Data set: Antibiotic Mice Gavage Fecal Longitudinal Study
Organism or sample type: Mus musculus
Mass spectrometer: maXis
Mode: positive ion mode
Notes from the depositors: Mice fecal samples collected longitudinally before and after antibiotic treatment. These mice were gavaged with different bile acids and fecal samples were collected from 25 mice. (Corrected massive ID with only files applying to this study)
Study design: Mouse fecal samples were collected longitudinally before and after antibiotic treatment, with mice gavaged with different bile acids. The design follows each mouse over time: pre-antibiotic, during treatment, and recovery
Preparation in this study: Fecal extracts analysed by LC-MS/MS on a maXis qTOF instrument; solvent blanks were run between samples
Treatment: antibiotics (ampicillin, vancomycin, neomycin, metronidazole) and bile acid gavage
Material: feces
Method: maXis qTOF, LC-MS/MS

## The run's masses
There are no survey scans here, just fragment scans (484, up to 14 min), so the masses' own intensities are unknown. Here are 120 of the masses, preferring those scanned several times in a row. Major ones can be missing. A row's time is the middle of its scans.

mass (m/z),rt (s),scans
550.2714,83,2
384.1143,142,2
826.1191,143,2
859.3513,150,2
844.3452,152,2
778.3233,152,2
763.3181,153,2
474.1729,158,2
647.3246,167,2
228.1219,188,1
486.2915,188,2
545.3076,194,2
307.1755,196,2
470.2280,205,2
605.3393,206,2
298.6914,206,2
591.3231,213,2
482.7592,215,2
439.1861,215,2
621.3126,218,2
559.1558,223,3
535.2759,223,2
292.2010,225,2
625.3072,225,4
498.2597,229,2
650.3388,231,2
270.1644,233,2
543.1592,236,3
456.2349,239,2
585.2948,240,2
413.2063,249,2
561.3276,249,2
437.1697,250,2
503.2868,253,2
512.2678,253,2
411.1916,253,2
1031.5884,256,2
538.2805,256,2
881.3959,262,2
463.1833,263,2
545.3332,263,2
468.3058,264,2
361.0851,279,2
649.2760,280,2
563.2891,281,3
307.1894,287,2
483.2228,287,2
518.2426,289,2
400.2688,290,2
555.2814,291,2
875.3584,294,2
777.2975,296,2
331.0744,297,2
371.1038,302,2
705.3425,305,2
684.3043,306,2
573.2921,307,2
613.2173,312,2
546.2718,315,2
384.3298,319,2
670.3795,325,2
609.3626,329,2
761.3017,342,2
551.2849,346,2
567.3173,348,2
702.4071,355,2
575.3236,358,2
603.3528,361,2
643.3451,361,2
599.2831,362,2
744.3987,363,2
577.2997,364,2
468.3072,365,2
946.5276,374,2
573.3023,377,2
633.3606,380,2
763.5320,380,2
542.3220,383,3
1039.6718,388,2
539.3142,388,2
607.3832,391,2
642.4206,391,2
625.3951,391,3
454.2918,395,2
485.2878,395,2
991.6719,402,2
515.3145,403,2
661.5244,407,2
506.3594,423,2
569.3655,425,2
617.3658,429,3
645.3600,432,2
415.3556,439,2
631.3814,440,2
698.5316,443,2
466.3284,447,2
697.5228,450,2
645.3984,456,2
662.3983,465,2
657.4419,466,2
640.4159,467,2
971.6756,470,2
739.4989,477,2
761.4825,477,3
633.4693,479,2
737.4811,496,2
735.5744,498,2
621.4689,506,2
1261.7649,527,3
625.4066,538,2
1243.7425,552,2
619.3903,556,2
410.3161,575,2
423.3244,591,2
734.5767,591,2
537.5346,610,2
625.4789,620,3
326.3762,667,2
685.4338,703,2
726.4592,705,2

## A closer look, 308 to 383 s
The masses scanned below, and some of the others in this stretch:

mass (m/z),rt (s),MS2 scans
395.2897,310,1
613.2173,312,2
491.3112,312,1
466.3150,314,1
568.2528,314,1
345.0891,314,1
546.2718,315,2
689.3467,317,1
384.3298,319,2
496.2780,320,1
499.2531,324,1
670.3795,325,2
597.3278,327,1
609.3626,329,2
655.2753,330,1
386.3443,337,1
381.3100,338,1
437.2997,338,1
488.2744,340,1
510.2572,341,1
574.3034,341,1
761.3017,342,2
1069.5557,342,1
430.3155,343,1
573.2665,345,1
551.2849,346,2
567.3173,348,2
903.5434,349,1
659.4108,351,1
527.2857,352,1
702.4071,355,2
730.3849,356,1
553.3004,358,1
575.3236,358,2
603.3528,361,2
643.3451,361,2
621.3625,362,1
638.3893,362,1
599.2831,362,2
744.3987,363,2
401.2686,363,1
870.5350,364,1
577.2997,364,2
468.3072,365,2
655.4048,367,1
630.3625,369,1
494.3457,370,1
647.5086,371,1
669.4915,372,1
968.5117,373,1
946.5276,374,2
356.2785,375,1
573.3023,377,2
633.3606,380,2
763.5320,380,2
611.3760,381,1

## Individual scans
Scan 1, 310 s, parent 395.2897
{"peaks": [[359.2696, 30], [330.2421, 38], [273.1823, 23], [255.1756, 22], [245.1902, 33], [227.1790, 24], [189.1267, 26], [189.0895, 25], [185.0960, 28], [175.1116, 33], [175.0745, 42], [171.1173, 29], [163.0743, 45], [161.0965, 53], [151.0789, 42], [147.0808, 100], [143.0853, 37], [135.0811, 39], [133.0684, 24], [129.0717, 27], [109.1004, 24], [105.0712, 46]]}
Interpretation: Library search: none. Formula: undetermined. Neutral losses: 2 H2O to 359.2696. Fragments with one fitting formula: 171.1173 C13H15+, 143.0853 C11H11+, 135.0811 C9H11O+, 109.1004 C8H13+.

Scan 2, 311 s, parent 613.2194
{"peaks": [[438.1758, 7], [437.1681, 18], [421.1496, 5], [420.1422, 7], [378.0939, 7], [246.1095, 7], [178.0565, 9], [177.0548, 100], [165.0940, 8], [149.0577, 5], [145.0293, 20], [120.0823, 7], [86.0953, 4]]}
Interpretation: Ion formula probably C34H33N2O9+. (p = 0.63).
Peak formulas, by exact mass: 177.0548 C10H9O3+ | 420.1422 C24H22NO6+ (loss of C10H11NO3) | 421.1496 C21H25O9+ (loss of C13H8N2)

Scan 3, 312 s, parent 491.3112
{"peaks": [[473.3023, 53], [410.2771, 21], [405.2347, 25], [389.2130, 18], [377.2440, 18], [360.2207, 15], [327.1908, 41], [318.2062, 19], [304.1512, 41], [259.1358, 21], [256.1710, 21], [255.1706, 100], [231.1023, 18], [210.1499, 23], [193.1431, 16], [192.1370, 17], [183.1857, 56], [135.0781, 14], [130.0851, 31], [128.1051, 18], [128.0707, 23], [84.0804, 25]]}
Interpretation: Ion formula probably C27H43N2O6+. (p = 0.89).
Peak formulas, by exact mass: 84.0804 C5H10N+ | 128.0707 C6H10NO2+ | 183.1857 C11H23N2+ | 193.1431 C9H21O4+ | 231.1023 C14H15O3+ | 255.1706 C13H23N2O3+ | 259.1358 C19H17N+• | 318.2062 C19H28NO3+ (loss of C8H15NO3) | 327.1908 C16H27N2O5+ (loss of C11H16O) | 360.2207 C24H28N2O+• | 377.2440 C21H33N2O4+ (loss of C6H10O2) | 410.2771 C22H38N2O5+• | 473.3023 C27H41N2O5+ (loss of H2O)
Possible structures for C27H42N2O6 [M+H]+ (probability): CC12CCC(=O)C=C1CCC1C2C(O)CC2(C)C1CCC2(O)C(=O)COC(=O)C(N)CCCCN 23% | something else 77%

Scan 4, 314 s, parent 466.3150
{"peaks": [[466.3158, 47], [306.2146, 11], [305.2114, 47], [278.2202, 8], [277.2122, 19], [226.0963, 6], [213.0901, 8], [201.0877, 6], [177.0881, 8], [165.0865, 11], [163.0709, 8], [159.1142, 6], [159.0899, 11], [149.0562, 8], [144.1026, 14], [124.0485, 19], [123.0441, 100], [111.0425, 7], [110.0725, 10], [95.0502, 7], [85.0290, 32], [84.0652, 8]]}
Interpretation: Ion formula probably C26H44NO6+. (p = 0.87).
Peak formulas, by exact mass: 85.0290 C4H5O2+ | 123.0441 C7H7O2+ | 144.1026 C7H14NO2+ | 213.0901 C14H13O2+ | 305.2114 C19H29O3+ (loss of C7H15NO3) | 466.3158 C26H44NO6+ (precursor)

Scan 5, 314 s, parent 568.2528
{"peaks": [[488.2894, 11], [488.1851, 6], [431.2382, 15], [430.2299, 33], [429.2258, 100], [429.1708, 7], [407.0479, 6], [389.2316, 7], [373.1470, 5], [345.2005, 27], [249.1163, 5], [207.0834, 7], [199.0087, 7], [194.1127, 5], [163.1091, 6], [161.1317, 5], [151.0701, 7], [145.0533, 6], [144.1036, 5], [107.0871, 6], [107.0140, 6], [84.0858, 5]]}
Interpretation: Likely formula C26H43NO9S ([M+Na]+, ion C26H43NNaO9S+). Another ion of the same compound would help confirm this. (p = 0.88).
Peak formulas, by exact mass: 161.1317 C12H17+ | 163.1091 C9H16NaO+ | 207.0834 C12H15OS+ | 249.1163 C11H21O4S+ | 373.1470 C15H26NaO9+ (loss of C11H17NS) | 429.1708 C24H29O5S+ | 431.2382 C23H36NaO6+ (loss of C3H7NO3S)

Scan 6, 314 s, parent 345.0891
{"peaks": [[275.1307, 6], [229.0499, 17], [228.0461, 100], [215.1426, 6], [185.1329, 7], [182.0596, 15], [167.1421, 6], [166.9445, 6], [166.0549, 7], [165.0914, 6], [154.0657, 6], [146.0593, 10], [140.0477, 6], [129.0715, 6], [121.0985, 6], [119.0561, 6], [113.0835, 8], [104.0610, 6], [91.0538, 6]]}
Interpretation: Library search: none. Formula: undetermined. Fragments with one fitting formula: 165.0914 C10H13O2+, 154.0657 C11H8N+, 91.0538 C7H7+.

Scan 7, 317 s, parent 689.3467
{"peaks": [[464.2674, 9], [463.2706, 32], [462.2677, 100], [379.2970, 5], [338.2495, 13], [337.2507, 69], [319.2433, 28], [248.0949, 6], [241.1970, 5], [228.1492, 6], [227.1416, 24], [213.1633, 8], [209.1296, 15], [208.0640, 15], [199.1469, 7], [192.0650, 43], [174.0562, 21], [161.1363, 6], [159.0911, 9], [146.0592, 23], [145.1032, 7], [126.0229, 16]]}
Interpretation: Ion formula probably C36H53N2O9S+. (p = 0.53).
Peak formulas, by exact mass: 146.0592 C9H8NO+ | 159.0911 C10H11N2+ | 161.1363 C9H21S+ | 192.0650 C10H10NO3+ | 208.0640 C7H14NO4S+ | 213.1633 C16H21+ | 248.0949 C10H18NO4S+ | 338.2495 C20H36NOS+ | 379.2970 C19H43N2O3S+ | 464.2674 C22H42NO7S+
Possible structures for C36H52N2O9S [M+H]+ (probability): CC(CCC(=O)NCCS(=O)(=O)O)C1CCC2C3C(O)CC4CC(OC(=O)CC5C(=O)Nc6ccccc65)CCC4(C)C3CC(O)C12C (in silico) 16% | something else 84%

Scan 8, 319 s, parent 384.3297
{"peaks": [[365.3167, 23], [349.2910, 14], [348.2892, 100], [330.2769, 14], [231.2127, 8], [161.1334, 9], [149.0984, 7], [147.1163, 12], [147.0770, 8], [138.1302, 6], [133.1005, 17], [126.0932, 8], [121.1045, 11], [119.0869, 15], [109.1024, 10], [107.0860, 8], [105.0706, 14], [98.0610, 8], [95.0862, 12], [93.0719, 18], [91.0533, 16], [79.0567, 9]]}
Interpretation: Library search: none. Formula: undetermined. Fragments with one fitting formula: 147.1163 C11H15+, 133.1005 C10H13+, 107.0860 C8H11+, 95.0862 C7H11+.

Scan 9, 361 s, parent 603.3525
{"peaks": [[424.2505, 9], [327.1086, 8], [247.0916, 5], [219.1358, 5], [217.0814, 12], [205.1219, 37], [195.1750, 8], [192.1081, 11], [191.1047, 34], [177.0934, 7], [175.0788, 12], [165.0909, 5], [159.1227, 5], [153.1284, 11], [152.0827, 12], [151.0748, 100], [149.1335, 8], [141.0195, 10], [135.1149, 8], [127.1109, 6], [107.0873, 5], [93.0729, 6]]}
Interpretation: Ion formula probably C34H51O9+. A better scan would help confirm this. (p = 0.87).
Peak formulas, by exact mass: 127.1109 C8H15O+ | 151.0748 C9H11O2+ | 152.0827 C9H12O2+• | 165.0909 C10H13O2+ | 195.1750 C13H23O+ | 205.1219 C13H17O2+ | 327.1086 C15H19O8+

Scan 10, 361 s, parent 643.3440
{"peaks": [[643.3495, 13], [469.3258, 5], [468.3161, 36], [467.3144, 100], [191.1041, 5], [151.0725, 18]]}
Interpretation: Likely formula C34H52O10 ([M+Na]+, ion C34H52NaO10+). (p = 0.82).
Peak formulas, by exact mass: 151.0725 C7H12NaO2+ | 191.1041 C10H16NaO2+

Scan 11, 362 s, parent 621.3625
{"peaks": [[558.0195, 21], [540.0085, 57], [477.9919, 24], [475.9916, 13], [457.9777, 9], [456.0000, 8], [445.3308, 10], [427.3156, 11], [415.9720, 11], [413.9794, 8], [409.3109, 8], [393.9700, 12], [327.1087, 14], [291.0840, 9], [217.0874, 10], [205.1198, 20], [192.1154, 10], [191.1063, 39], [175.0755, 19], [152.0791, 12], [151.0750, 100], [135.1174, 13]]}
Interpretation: Comes out with scan 10, and the two masses fit one molecule, C34H52O10, as [M+Na]+ there and [M+H]+ here. The ion is then C34H53O10+.

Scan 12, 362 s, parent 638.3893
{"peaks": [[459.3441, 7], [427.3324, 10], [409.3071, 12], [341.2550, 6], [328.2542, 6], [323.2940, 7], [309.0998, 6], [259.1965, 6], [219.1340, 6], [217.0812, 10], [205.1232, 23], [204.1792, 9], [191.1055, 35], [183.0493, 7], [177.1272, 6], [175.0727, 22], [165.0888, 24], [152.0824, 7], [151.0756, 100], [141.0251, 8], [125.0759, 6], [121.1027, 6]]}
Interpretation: Comes out with scan 10, and together they fit one molecule, C34H52O10, as [M+Na]+ there and [M+NH4]+ here. So this ion is probably C34H56NO10+.
Peak formulas, by exact mass: 151.0756 C9H11O2+ | 177.1272 C12H17O+ | 183.0493 C5H11O7+ | 191.1055 C12H15O2+ | 323.2940 C21H39O2+ | 459.3441 C29H47O4+ (loss of C5H9NO6)

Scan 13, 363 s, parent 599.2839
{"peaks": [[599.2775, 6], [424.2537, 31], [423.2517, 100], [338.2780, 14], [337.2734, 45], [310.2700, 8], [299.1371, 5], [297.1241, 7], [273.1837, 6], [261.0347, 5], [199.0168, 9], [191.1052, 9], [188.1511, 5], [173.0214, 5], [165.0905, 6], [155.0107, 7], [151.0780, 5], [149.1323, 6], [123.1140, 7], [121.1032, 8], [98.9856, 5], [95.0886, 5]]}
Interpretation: Ion formula probably C31H44NaO10+. A better scan would help confirm this. (p = 0.79).
Peak formulas, by exact mass: 149.1323 C11H17+ | 165.0905 C10H13O2+ | 173.0214 C8H6NaO3+ | 273.1837 C18H25O2+ | 337.2734 C21H37O3+ | 599.2775 C31H44NaO10+ (precursor)

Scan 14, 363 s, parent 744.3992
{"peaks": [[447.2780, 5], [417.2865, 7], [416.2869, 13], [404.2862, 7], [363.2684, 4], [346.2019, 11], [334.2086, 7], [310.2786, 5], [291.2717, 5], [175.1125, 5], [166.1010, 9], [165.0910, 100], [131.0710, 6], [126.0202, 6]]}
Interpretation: Likely formula C37H61NO12S ([M+H]+, ion C37H62NO12S+). A better scan would help confirm this. (p = 0.83).
Peak formulas, by exact mass: 131.0710 C6H11O3+ | 165.0910 C10H13O2+ | 175.1125 C12H15O+ | 346.2019 C20H28NO4+ | 363.2684 C26H35O+ | 447.2780 C23H43O6S+
Possible structures for C37H61NO12S [M+H]+ (probability): Cc1c(C)c2c(c(C)c1OC1OC(C(=O)O)C(O)C(O)C1O)CCC(C)(CCCC(C)CCCC(C)CCCC(C)C(=O)NCCS(=O)(=O)O)O2 (in silico) 17% | something else 83%

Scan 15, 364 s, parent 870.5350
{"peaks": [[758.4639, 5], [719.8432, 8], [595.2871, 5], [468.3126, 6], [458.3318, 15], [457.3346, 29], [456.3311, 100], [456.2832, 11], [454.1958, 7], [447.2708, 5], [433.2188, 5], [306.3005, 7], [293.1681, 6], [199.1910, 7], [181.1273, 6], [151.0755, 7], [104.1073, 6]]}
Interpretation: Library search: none. Formula: undetermined. Fragments with one fitting formula: 151.0755 C9H11O2+, 104.1073 C5H14NO+.

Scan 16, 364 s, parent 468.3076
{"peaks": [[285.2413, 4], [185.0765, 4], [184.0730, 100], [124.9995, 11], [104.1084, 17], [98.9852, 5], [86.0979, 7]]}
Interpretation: Ion formula probably C22H47NO7P+. (p = 0.90). Class: Glycerophospholipids. A better scan would help confirm this.
Peak formulas, by exact mass: 124.9995 C2H6O4P+ | 184.0730 C5H15NO4P+ | 285.2413 C17H33O3+ (loss of C5H14NO4P)

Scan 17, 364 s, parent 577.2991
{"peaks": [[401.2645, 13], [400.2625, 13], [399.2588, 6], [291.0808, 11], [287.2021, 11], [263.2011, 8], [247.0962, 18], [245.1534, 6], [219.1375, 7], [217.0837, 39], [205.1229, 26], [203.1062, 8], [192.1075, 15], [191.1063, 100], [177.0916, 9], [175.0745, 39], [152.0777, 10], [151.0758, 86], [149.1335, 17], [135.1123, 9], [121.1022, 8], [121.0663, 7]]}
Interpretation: Ion formula probably C31H45O10+. (p = 0.63).
Peak formulas, by exact mass: 151.0758 C9H11O2+ | 175.0745 C11H11O2+ | 177.0916 C11H13O2+ | 191.1063 C12H15O2+ | 203.1062 C13H15O2+ | 205.1229 C13H17O2+ | 219.1375 C14H19O2+ | 245.1534 C16H21O2+ | 247.0962 C14H15O4+ | 263.2011 C17H27O2+

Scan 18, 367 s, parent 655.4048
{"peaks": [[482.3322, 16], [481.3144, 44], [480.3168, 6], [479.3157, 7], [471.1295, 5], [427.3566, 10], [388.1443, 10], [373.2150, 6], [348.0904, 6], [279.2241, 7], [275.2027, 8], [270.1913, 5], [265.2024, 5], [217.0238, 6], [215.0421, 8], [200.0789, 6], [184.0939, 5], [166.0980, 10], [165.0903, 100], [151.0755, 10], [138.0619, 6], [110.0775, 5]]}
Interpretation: Ion formula probably C35H59O11+. A better scan would help confirm this. (p = 0.76).
Peak formulas, by exact mass: 151.0755 C9H11O2+ | 165.0903 C10H13O2+ | 427.3566 C29H47O2+ | 481.3144 C27H45O7+ (loss of C8H14O4)

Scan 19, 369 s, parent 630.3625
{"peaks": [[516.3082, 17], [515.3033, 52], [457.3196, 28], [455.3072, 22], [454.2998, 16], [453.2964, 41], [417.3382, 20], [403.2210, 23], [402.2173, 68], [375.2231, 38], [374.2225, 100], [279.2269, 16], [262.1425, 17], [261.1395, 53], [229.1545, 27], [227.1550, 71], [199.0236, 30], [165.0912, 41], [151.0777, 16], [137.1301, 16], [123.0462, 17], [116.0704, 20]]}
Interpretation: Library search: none. Formula: undetermined. Fragments with one fitting formula: 116.0704 C5H10NO2+.

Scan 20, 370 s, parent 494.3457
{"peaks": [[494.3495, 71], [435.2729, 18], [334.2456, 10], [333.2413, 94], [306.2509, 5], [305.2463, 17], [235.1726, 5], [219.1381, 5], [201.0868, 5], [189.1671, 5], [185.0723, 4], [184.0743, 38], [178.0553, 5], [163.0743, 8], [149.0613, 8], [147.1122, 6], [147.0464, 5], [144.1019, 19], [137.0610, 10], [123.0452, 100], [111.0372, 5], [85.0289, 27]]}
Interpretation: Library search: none. Formula: undetermined. Neutral losses: C3H9N to 435.2729. Fragments with one fitting formula: 147.1122 C6H15N2O2+, 144.1019 C7H14NO2+, 85.0289 C4H5O2+.

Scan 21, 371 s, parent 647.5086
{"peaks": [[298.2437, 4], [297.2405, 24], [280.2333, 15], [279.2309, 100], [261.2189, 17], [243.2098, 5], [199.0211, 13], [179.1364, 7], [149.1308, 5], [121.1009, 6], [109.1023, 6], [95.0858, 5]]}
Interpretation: Ion formula probably C36H71O9+. A better scan would help confirm this. (p = 0.78).
Peak formulas, by exact mass: 95.0858 C7H11+ | 121.1009 C9H13+ | 243.2098 C18H27+ | 279.2309 C18H31O2+
Possible structures for C36H70O9 [M+H]+ (probability): O=C(O)CCCCCCCC(O)C(O)CCCCCCCCOC(=O)CCCCCCCC(O)C(O)CCCCCCCCO 11% | something else 89%

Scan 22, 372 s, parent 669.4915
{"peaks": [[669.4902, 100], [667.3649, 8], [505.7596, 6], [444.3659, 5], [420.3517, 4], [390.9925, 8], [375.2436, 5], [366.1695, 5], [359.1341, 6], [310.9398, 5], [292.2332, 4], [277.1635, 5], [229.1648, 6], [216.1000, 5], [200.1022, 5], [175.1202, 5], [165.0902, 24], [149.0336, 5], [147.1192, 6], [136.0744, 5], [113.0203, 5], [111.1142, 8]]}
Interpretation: Ion formula probably C36H70NaO9+. Another ion of the same compound would help confirm this.

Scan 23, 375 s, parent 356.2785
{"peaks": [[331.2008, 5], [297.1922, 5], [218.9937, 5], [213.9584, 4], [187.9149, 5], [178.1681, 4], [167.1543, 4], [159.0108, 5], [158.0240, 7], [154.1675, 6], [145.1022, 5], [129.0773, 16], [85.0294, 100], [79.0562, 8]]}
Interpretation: Ion formula C20H38NO4+; adduct and structure open. A better scan would help confirm this.

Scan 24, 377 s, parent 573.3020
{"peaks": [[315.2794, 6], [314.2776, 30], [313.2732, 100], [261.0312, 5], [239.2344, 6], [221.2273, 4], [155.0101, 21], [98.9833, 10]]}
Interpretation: A weak lead: LPI 16:0, C25H49O12P, [M+H]+. A better scan would help confirm this. (p = 0.69).
Peak formulas, by exact mass: 98.9833 H4O4P+ | 155.0101 C3H8O5P+ | 261.0312 C13H10O4P+ | 313.2732 C19H37O3+

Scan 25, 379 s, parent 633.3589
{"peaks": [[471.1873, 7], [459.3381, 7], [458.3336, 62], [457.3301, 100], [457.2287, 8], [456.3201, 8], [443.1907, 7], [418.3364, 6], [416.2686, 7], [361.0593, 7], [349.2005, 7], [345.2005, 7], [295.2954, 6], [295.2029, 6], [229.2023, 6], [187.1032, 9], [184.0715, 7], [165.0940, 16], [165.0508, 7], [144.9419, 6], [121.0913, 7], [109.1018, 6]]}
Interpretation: Likely formula C33H54O10 ([M+Na]+, ion C33H54NaO10+). (p = 0.76).
Peak formulas, by exact mass: 109.1018 C8H13+ | 295.2029 C19H28NaO+ | 349.2005 C20H29O5+ | 443.1907 C21H31O10+ (loss of C12H23Na)

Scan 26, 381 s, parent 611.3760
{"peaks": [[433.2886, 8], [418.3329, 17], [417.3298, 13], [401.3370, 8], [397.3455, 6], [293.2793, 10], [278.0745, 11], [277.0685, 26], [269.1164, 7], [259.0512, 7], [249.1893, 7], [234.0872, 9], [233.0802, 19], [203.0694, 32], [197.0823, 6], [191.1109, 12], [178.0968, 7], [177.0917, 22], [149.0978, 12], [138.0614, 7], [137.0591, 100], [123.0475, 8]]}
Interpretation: Ion formula probably C33H55O10+. A better scan would help confirm this. (p = 0.77).
Peak formulas, by exact mass: 137.0591 C8H9O2+ | 177.0917 C11H13O2+ | 203.0694 C12H11O3+ | 233.0802 C13H13O4+ | 269.1164 C17H17O3+ | 397.3455 C28H45O+

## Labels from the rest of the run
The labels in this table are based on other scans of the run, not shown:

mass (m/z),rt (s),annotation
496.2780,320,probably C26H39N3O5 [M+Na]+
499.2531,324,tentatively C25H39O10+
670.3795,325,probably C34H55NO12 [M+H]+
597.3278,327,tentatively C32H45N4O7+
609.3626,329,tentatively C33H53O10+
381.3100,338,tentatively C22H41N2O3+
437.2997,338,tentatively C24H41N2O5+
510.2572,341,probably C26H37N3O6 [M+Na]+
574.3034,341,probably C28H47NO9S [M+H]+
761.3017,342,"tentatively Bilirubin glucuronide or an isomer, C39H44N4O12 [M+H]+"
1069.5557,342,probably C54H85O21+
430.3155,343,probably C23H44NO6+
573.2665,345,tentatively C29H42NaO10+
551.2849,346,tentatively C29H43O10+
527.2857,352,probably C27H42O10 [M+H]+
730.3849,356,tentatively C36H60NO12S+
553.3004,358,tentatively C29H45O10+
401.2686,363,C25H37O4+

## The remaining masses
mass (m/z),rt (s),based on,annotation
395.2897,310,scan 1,no label
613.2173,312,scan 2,tentatively C34H33N2O9+
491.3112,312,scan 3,tentatively C27H43N2O6+
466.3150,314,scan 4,tentatively C26H44NO6+
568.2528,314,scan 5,probably C26H43NO9S [M+Na]+
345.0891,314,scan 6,no label
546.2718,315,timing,probably [M+H]+ of the molecule that gives 568.2528 (C26H43NO9S)
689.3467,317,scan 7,tentatively C36H53N2O9S+
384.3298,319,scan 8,no label
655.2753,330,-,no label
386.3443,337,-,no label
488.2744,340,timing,probably [M+H]+ of the molecule that gives 510.2572 (C26H37N3O6)
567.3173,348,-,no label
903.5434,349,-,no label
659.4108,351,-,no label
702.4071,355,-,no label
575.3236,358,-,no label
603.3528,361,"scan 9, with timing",probably [M+H-H2O]+ of the molecule that gives 621.3625 (C34H52O10)
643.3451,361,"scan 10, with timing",probably [M+Na]+ of the molecule that gives 621.3625 (C34H52O10)
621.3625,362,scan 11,probably C34H52O10 [M+H]+
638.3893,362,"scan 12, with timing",probably [M+NH4]+ of the molecule that gives 621.3625 (C34H52O10)
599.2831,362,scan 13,tentatively C31H44NaO10+
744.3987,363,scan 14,probably C37H61NO12S [M+H]+
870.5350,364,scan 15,no label
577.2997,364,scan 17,tentatively C31H45O10+
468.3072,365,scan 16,tentatively C22H47NO7P+
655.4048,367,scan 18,tentatively C35H59O11+
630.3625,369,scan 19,no label
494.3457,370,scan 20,no label
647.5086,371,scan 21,tentatively C36H71O9+
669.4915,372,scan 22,tentatively C36H70NaO9+
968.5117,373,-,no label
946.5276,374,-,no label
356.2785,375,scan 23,probably C20H38NO4+
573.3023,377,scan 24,"tentatively LPI 16:0, C25H49O12P [M+H]+"
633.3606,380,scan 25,probably C33H54O10 [M+Na]+
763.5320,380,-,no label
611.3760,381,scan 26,tentatively C33H55O10+

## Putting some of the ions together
- At 314 s, 2 masses probably come from one molecule, C26H43NO9S: 568.2528 [M+Na]+ and 546.2718 [M+H]+.
- At 341 s, 2 masses probably come from one molecule, C26H37N3O6: 510.2572 [M+Na]+ and 488.2744 [M+H]+.
- At 362 s, 4 masses probably come from one molecule, C34H52O10: 621.3625 [M+H]+, 643.3451 [M+Na]+, 638.3893 [M+NH4]+ and 603.3528 [M+H-H2O]+.